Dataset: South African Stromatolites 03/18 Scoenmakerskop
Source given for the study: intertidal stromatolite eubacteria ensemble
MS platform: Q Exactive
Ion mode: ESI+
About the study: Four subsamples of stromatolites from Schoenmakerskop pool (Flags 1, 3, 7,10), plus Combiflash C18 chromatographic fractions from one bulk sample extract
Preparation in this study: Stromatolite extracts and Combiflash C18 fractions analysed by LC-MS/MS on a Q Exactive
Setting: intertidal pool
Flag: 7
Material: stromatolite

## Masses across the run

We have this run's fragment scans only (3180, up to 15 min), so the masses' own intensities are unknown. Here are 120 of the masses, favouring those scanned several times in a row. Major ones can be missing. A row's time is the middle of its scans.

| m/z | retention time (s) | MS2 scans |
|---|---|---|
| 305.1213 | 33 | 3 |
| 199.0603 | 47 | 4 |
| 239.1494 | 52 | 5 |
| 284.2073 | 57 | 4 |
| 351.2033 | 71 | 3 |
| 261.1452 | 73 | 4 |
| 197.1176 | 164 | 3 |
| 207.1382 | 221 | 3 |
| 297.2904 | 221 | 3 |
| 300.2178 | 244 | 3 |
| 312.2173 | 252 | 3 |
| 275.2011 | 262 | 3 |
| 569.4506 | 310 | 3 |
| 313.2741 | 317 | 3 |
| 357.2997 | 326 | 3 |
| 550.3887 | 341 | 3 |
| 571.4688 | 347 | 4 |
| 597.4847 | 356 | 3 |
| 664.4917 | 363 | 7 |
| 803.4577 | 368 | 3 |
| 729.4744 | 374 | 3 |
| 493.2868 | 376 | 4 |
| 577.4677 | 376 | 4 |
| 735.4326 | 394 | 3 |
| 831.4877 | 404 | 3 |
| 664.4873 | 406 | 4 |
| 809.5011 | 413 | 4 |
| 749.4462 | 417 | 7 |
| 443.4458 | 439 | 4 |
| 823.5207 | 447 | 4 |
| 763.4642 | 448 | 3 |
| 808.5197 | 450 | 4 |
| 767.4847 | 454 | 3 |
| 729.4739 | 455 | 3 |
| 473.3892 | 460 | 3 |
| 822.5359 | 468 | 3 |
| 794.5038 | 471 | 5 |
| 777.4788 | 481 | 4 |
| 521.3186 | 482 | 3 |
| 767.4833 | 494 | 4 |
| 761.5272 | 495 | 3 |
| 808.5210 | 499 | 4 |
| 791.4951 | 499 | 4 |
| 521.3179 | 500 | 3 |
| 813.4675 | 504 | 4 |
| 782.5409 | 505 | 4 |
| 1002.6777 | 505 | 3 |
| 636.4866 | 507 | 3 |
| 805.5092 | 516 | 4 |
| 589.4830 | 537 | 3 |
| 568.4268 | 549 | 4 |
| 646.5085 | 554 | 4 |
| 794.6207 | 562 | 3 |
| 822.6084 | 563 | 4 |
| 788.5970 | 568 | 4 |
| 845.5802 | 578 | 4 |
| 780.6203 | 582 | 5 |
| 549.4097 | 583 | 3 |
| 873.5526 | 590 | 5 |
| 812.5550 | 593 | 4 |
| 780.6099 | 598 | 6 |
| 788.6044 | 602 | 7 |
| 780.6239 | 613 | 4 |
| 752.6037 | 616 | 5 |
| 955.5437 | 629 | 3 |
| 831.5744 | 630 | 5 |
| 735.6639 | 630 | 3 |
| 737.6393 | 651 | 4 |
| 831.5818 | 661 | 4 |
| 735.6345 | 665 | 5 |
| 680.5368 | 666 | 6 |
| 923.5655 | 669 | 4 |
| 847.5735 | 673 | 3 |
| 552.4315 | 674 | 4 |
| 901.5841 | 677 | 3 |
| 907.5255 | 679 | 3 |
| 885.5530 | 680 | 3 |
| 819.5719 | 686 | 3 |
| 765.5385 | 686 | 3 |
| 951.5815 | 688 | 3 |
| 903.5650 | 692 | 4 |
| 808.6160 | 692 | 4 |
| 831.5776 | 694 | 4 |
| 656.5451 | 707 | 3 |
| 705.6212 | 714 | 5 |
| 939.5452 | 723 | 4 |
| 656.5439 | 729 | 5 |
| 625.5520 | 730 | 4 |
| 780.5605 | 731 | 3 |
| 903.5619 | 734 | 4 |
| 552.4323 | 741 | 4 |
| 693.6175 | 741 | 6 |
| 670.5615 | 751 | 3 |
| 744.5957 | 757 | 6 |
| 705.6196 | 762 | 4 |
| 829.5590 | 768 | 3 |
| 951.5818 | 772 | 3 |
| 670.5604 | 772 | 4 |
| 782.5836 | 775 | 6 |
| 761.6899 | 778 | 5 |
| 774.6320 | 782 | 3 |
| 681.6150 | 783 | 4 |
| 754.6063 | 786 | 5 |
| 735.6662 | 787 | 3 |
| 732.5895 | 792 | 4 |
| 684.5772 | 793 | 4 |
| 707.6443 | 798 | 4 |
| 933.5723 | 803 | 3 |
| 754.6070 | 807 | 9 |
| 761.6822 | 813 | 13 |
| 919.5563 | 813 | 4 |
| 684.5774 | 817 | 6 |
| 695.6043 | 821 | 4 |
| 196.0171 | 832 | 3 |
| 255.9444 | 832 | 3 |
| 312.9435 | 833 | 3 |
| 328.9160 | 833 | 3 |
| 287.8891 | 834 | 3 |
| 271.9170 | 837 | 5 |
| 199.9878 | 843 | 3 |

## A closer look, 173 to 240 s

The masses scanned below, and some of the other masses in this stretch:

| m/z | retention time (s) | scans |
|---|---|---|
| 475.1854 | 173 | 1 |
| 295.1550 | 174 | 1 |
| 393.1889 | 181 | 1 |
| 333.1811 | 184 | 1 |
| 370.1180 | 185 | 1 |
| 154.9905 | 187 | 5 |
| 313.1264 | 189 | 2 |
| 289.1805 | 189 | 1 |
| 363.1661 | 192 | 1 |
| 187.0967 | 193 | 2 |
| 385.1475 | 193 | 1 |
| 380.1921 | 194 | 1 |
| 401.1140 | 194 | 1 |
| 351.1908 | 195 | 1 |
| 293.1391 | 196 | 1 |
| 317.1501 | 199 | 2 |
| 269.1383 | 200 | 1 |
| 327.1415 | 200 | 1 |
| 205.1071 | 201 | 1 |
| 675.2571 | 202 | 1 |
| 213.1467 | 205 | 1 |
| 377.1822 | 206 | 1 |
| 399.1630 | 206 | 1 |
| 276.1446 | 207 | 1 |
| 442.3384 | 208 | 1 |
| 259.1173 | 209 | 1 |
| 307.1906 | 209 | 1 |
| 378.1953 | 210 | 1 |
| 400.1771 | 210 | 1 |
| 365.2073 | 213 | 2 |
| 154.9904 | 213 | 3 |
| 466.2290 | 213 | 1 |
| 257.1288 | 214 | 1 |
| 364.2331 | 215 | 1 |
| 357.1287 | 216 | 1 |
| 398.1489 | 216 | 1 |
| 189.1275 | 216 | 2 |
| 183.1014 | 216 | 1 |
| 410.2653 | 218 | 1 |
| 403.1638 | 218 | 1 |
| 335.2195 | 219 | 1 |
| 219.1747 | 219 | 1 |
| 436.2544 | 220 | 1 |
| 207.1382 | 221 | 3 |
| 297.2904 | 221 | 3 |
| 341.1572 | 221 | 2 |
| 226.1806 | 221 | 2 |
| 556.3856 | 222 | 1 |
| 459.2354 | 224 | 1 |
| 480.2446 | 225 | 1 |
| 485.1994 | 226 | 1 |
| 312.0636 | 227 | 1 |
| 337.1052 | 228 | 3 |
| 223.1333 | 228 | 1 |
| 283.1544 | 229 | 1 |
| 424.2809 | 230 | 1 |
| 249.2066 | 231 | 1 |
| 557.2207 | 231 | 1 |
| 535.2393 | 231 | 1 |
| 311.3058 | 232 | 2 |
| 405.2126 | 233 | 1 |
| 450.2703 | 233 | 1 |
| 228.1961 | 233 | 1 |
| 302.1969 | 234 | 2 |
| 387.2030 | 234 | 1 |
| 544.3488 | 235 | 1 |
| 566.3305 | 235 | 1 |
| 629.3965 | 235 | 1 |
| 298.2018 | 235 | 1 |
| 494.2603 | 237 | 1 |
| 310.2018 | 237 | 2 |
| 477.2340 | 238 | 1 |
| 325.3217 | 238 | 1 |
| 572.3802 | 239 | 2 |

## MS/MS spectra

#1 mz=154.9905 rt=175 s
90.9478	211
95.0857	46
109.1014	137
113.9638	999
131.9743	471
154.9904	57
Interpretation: Probably not a sample metabolite as such: iron adduct ion, FeC4H7N2O+.

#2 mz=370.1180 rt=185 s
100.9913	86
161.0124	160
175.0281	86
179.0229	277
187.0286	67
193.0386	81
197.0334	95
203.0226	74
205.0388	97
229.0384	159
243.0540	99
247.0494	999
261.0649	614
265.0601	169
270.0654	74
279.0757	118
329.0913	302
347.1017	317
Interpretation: Likely metal adduct ion.

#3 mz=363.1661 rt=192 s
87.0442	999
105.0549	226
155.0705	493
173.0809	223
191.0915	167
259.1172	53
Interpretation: Tentatively CC(O)CC(=O)OC(C)CC(=O)OC(C)CC(=O)OC(C)CC(=O)O or a related isomer (C16H26O9, [M+H]+). Likely class: Carboxylic acids and derivatives.
Possible structures for C16H26O9 [M+H]+ (probability): CC(O)CC(=O)OC(C)CC(=O)OC(C)CC(=O)OC(C)CC(=O)O: 0.38; none of these: 0.62
Peaks: 87.0442 C4H7O2+; 105.0549 C4H9O3+; 155.0705 C8H11O3+; 173.0809 C8H13O4+; 191.0915 C8H15O5+; 259.1172 C12H19O6+

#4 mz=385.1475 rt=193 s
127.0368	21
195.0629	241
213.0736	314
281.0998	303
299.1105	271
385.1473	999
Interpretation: Elutes with scan 3, and together they fit one molecule, C16H26O9, as [M+H]+ there and [M+Na]+ here. Tentatively CC(O)CC(=O)OC(C)CC(=O)OC(C)CC(=O)OC(C)CC(=O)O or a related isomer (C16H26O9, [M+Na]+). Likely class: Carboxylic acids and derivatives.
Possible structures for C16H26O9 [M+Na]+ (probability): CC(O)CC(=O)OC(C)CC(=O)OC(C)CC(=O)OC(C)CC(=O)O: 0.46; none of these: 0.54
Peaks: 127.0368 C4H8NaO3+; 195.0629 C8H12NaO4+; 213.0736 C8H14NaO5+; 281.0998 C12H18NaO6+; 299.1105 C12H20NaO7+; 385.1473 C16H26NaO9+ (precursor)

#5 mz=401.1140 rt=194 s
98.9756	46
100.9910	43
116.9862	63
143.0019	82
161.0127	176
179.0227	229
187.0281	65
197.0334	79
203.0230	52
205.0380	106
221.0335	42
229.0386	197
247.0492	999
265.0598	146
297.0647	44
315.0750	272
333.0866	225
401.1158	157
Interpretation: Likely metal adduct ion.

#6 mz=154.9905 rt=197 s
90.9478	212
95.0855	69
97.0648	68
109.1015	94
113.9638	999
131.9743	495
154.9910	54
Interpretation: Probably not a sample metabolite as such: iron adduct ion, FeC4H7N2O+.

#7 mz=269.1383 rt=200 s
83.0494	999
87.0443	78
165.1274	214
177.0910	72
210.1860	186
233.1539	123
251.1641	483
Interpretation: Tentative composition C14H21O5+. This spectrum alone may not be enough to confirm it.
Peaks: 83.0494 C5H7O+; 87.0443 C4H7O2+; 165.1274 C11H17O+; 177.0910 C11H13O2+

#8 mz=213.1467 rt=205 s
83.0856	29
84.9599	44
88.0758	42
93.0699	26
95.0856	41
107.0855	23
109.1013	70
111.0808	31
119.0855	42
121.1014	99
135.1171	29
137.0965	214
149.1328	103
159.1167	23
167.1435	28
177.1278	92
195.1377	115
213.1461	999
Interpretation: By mass alone: 137.0965 C9H13O+, 109.1013 C8H13+, 107.0855 C8H11+, 95.0856 C7H11+, 93.0699 C7H9+, 83.0856 C6H11+. No formula scored well. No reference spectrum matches.

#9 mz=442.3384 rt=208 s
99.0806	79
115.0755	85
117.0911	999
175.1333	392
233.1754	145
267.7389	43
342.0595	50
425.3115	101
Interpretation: Likely PPG (7), CC(O)COC(C)COC(C)COC(C)COC(C)COC(C)COC(C)CO (C21H44O8, [M+NH4]+). Likely class: Organooxygen compounds.
Possible structures for C21H44O8 [M+NH4]+ (probability): PPG (7), CC(O)COC(C)COC(C)COC(C)COC(C)COC(C)COC(C)CO: 0.76; CC(O)COCC(C)OCC(C)OCC(C)OCC(C)OCC(C)OCC(C)O: 0.04; none of these: 0.20
Peaks: 99.0806 C6H11O+; 115.0755 C6H11O2+; 117.0911 C6H13O2+; 175.1333 C9H19O3+; 233.1754 C12H25O4+; 425.3115 C21H45O8+

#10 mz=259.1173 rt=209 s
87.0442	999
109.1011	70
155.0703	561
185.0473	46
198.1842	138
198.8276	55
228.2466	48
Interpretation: Tentative composition C12H19O6+.
Possible structures for C12H18O6 [M+H]+ (probability): CC(=O)C1(C)CC2(O)OC(C)(C(C)=O)OC2(C)O1: 0.10; 4,8,12-trimethyl-1,5,9-trioxacyclododecane-2,6,10-trione, CC1CC(=O)OC(C)CC(=O)OC(C)CC(=O)O1: 0.06; none of these: 0.84
Peaks: 87.0442 C4H7O2+; 109.1011 C8H13+; 155.0703 C8H11O3+

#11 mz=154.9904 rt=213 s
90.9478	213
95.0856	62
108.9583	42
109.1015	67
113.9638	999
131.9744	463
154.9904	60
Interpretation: Probably not a sample metabolite as such: iron adduct ion, FeC4H7N2O+.

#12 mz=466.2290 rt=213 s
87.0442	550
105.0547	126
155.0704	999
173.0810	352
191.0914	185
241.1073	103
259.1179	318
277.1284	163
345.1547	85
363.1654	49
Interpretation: Tentatively CC(O)CC(=O)OC(C)CC(=O)OC(C)CC(=O)OC(C)CC(=O)OC(C)CC(=O)O or a related isomer (C20H32O11, [M+NH4]+). Likely class: Carboxylic acids and derivatives.
Possible structures for C20H32O11 [M+NH4]+ (probability): CC(O)CC(=O)OC(C)CC(=O)OC(C)CC(=O)OC(C)CC(=O)OC(C)CC(=O)O: 0.46; none of these: 0.54
Peaks: 87.0442 C4H7O2+; 105.0547 C4H9O3+; 155.0704 C8H11O3+; 173.0810 C8H13O4+; 191.0914 C8H15O5+; 241.1073 C12H17O5+; 259.1179 C12H19O6+; 277.1284 C12H21O7+; 345.1547 C16H25O8+; 363.1654 C16H27O9+

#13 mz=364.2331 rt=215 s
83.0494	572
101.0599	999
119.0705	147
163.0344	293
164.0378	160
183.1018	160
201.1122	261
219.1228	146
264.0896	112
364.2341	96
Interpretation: Tentative composition C17H34NO7+.
Peaks: 83.0494 C5H7O+; 101.0599 C5H9O2+; 119.0705 C5H11O3+; 183.1018 C10H15O3+; 201.1122 C10H17O4+; 219.1228 C10H19O5+; 364.2341 C17H34NO7+ (precursor)

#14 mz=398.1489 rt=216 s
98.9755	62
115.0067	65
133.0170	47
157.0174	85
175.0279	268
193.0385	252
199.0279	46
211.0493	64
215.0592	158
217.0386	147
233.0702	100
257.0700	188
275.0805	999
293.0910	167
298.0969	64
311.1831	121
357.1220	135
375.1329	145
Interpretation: Likely metal adduct ion.

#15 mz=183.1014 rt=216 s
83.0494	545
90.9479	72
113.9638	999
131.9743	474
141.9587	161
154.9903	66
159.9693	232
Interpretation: Likely inorganic or metal-containing ion.

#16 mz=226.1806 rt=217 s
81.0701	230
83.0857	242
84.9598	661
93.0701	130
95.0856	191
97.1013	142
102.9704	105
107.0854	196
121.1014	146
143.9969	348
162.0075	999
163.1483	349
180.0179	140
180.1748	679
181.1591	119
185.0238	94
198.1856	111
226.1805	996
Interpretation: Tentative composition C13H24NO2+.
Peaks: 81.0701 C6H9+; 83.0857 C6H11+; 93.0701 C7H9+; 95.0856 C7H11+; 97.1013 C7H13+; 107.0854 C8H11+; 121.1014 C9H13+; 163.1483 C12H19+; 180.1748 C12H22N+; 181.1591 C12H21O+; 198.1856 C12H24NO+; 226.1805 C13H24NO2+ (precursor)

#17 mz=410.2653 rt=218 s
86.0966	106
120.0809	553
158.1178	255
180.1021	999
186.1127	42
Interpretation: Tentative composition C21H36N3O5+. Likely class: Carboxylic acids and derivatives.
Possible structures for C21H32N2O5 [M+NH4]+ (probability): COC(=O)C(Cc1ccccc1)NC(=O)C(CC(C)C)NC(=O)OC(C)(C)C: 0.14; COC(=O)C(Cc1ccccc1)NC(=O)C(CC(C)C)NC(=O)C(O)C(C)C (in silico): 0.05; none of these: 0.81
Peaks: 86.0966 C5H12N+; 120.0809 C8H10N+; 158.1178 C8H16NO2+; 180.1021 C10H14NO2+; 186.1127 C9H16NO3+

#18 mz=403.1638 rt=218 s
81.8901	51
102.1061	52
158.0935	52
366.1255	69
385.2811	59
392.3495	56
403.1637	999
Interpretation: Composition C19H28KN2O5+; not identified further. This ion alone may not settle the call.

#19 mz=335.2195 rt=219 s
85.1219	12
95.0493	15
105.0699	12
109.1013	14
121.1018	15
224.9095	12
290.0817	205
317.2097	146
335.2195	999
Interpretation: Tentative composition C18H32NaO4+.

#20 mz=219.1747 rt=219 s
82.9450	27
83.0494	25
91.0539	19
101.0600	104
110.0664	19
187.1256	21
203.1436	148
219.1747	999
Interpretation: Tentative composition C15H23O+.
Peaks: 83.0494 C5H7O+; 91.0539 C7H7+; 203.1436 C14H19O+; 219.1747 C15H23O+ (precursor)

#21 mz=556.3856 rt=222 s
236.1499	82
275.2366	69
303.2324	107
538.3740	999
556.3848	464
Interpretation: Tentative composition C30H54NO8+.
Peaks: 236.1499 C10H22NO5+; 275.2366 C19H31O+; 303.2324 C20H31O2+; 538.3740 C30H52NO7+; 556.3848 C30H54NO8+ (precursor)

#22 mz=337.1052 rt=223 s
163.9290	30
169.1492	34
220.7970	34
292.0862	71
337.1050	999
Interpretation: Composition C18H18NaO5+; not identified further. This ion alone may not settle the call.

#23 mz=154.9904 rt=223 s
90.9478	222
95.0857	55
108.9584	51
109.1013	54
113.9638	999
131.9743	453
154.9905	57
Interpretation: Probably not a sample metabolite as such: iron adduct ion, FeC4H7N2O+.

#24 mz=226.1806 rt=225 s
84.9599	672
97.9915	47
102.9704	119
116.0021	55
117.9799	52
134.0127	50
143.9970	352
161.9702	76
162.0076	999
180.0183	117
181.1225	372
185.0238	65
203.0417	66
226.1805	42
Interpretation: Tentative composition C13H24NO2+. This scan alone may not settle the call. Much of the strong signal is not assigned to this ion.

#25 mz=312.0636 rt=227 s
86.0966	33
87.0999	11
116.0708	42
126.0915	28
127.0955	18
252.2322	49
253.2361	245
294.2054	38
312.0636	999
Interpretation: Tentative composition C18H11NNaO3+. This ion alone may not settle the call.

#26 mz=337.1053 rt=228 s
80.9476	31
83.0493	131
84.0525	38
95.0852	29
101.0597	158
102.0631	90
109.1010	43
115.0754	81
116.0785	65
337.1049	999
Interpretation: Likely Diethylene glycol dibenzoate, O=C(OCCOCCOC(=O)c1ccccc1)c1ccccc1 (C18H18O5, [M+Na]+). This ion alone may not settle the call.
Peaks: 83.0493 C5H7O+; 95.0852 C7H11+; 101.0597 C5H9O2+; 109.1010 C8H13+; 115.0754 C6H11O2+; 337.1049 C18H18NaO5+ (precursor)

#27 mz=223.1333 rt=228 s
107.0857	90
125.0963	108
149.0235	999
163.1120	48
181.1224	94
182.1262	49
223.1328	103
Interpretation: Composition C13H19O3+; not identified further. Much of the strong signal is not assigned to this ion.

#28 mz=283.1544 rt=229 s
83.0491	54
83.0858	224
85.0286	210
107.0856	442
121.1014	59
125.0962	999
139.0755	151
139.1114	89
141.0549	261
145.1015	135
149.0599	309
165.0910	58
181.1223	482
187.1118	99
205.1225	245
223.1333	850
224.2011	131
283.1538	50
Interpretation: Ion C15H23O5+, likely [M+H]+ of C15H22O5; structure open.
Peaks: 83.0491 C5H7O+; 83.0858 C6H11+; 85.0286 C4H5O2+; 107.0856 C8H11+; 121.1014 C9H13+; 125.0962 C8H13O+; 139.0755 C8H11O2+; 139.1114 C9H15O+; 141.0549 C7H9O3+; 145.1015 C11H13+; 149.0599 C9H9O2+; 165.0910 C10H13O2+; 181.1223 C11H17O2+; 187.1118 C13H15O+; 205.1225 C13H17O2+; 223.1333 C13H19O3+; 283.1538 C15H23O5+ (precursor)

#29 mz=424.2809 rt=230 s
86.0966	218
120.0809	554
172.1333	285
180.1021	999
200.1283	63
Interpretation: Ion C22H38N3O5+, likely [M+NH4]+ of C22H34N2O5; structure open. Likely class: Carboxylic acids and derivatives.
Peaks: 86.0966 C5H12N+; 120.0809 C8H10N+; 172.1333 C9H18NO2+; 180.1021 C10H14NO2+; 200.1283 C10H18NO3+

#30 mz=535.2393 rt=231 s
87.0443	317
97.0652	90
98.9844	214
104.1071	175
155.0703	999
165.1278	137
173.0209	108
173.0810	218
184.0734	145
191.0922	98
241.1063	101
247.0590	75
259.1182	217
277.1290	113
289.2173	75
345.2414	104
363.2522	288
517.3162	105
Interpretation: Tentatively CC(O)CC(=O)OC(C)CC(=O)OC(C)CC(=O)OC(C)CC(=O)OC(C)CC(=O)OC(C)CC(=O)O or a related isomer (C24H38O13, [M+H]+). Likely class: Carboxylic acids and derivatives.
Possible structures for C24H38O13 [M+H]+ (probability): CC(O)CC(=O)OC(C)CC(=O)OC(C)CC(=O)OC(C)CC(=O)OC(C)CC(=O)OC(C)CC(=O)O: 0.39; none of these: 0.61
Peaks: 87.0443 C4H7O2+; 97.0652 C6H9O+; 155.0703 C8H11O3+; 165.1278 C11H17O+; 173.0810 C8H13O4+; 191.0922 C8H15O5+; 241.1063 C12H17O5+; 259.1182 C12H19O6+; 277.1290 C12H21O7+; 289.2173 C19H29O2+; 345.2414 C22H33O3+

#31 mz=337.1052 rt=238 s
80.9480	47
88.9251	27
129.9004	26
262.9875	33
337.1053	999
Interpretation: Composition C18H18NaO5+; not identified further. This ion alone may not settle the call.

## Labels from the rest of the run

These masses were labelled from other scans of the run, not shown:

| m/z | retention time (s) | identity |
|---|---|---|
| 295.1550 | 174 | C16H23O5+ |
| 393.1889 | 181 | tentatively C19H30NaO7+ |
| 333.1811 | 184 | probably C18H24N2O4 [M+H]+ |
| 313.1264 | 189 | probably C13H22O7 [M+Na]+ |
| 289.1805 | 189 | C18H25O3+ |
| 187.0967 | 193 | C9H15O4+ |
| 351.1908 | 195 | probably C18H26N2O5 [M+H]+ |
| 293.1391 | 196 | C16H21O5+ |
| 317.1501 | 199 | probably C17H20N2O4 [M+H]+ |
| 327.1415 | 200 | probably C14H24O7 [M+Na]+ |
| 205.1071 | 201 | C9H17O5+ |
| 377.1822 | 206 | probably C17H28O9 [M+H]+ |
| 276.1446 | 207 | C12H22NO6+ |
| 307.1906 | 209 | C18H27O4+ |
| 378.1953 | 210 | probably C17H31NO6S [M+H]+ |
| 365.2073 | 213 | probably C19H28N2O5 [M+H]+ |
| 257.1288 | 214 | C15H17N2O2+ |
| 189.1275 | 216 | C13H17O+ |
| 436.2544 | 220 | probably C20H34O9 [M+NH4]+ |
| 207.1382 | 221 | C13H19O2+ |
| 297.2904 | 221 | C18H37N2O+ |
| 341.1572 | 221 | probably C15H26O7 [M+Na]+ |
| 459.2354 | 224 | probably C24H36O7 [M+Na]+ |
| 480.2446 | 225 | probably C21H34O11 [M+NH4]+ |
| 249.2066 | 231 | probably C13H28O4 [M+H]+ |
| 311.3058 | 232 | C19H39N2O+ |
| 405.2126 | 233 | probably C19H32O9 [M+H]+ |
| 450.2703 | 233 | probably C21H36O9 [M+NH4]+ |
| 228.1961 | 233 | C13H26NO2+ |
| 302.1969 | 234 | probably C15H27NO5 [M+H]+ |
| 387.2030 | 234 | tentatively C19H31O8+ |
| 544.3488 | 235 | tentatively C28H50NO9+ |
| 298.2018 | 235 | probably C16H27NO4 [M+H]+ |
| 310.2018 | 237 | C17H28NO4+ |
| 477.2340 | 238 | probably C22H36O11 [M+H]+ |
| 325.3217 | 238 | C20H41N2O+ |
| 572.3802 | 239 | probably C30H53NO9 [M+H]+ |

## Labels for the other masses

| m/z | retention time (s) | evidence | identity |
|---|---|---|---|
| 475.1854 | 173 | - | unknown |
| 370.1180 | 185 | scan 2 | probably a metal adduct ion |
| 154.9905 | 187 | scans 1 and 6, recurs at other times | probably an iron adduct ion (perhaps background, or a peak's tail) |
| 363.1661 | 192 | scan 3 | tentatively CC(O)CC(=O)OC(C)CC(=O)OC(C)CC(=O)OC(C)CC(=O)O or an isomer, C16H26O9 [M+H]+ |
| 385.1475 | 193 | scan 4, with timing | probably [M+Na]+ of the molecule that gives 363.1661 (C16H26O9) |
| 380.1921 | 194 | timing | probably [M+NH4]+ of the molecule that gives 363.1661 (C16H26O9) |
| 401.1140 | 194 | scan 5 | probably a metal adduct ion |
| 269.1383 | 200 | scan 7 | tentatively C14H21O5+ |
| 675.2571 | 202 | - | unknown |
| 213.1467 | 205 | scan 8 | unknown |
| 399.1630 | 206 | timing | probably [M+Na]+ of the molecule that gives 377.1822 (C17H28O9) |
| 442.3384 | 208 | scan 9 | likely PPG (7), C21H44O8 [M+NH4]+, usually a lab contaminant |
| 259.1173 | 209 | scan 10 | tentatively C12H19O6+ |
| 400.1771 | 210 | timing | probably [M+Na]+ of the molecule that gives 378.1953 (C17H31NO6S) |
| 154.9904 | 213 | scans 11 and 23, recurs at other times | probably an iron adduct ion (perhaps background, or a peak's tail) |
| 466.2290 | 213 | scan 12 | tentatively CC(O)CC(=O)OC(C)CC(=O)OC(C)CC(=O)OC(C)CC(=O)OC(C)CC(=O)O or an isomer, C20H32O11 [M+NH4]+ |
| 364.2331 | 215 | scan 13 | tentatively C17H34NO7+ |
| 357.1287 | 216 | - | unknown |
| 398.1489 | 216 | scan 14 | probably a metal adduct ion |
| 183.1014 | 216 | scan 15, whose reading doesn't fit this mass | unknown |
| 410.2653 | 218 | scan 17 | tentatively C21H36N3O5+ |
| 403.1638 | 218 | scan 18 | probably C19H28KN2O5+ |
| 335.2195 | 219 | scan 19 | tentatively C18H32NaO4+ |
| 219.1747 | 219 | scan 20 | tentatively C15H23O+ |
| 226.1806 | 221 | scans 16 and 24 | tentatively C13H24NO2+ |
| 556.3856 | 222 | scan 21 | tentatively C30H54NO8+ |
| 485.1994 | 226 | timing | probably [M+Na]+ of the molecule that gives 480.2446 (C21H34O11) |
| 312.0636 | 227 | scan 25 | tentatively C18H11NNaO3+ |
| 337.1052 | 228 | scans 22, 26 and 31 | likely Diethylene glycol dibenzoate, C18H18O5 [M+Na]+, usually a lab contaminant |
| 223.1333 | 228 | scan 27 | probably C13H19O3+ (the spectrum may be mixed) |
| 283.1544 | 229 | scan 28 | probably C15H22O5 [M+H]+ |
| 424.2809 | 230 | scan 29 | probably C22H34N2O5 [M+NH4]+ |
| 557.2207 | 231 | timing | probably [M+Na]+ of the molecule that gives 535.2393 (C24H38O13), usually a lab contaminant |
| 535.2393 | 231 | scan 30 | tentatively CC(O)CC(=O)OC(C)CC(=O)OC(C)CC(=O)OC(C)CC(=O)OC(C)CC(=O)OC(C)CC(=O)O or an isomer, C24H38O13 [M+H]+, usually a lab contaminant |
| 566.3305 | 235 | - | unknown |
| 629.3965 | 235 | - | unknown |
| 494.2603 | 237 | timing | probably [M+NH4]+ of the molecule that gives 477.2340 (C22H36O11) |

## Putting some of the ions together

- At 192 s, 3 masses probably come from one molecule, tentatively CC(O)CC(=O)OC(C)CC(=O)OC(C)CC(=O)OC(C)CC(=O)O or an isomer (C16H26O9): 363.1661 [M+H]+, 385.1475 [M+Na]+ and 380.1921 [M+NH4]+.
- At 206 s, 2 masses probably come from one molecule, C17H28O9: 377.1822 [M+H]+ and 399.1630 [M+Na]+.
- At 210 s, 2 masses probably come from one molecule, C17H31NO6S: 378.1953 [M+H]+ and 400.1771 [M+Na]+.
- At 225 s, 2 masses probably come from one molecule, C21H34O11: 480.2446 [M+NH4]+ and 485.1994 [M+Na]+.
- At 231 s, 2 masses probably come from one molecule, tentatively CC(O)CC(=O)OC(C)CC(=O)OC(C)CC(=O)OC(C)CC(=O)OC(C)CC(=O)OC(C)CC(=O)O or an isomer (C24H38O13), usually a lab contaminant: 535.2393 [M+H]+ and 557.2207 [M+Na]+.
- At 238 s, 2 masses probably come from one molecule, C22H36O11: 477.2340 [M+H]+ and 494.2603 [M+NH4]+.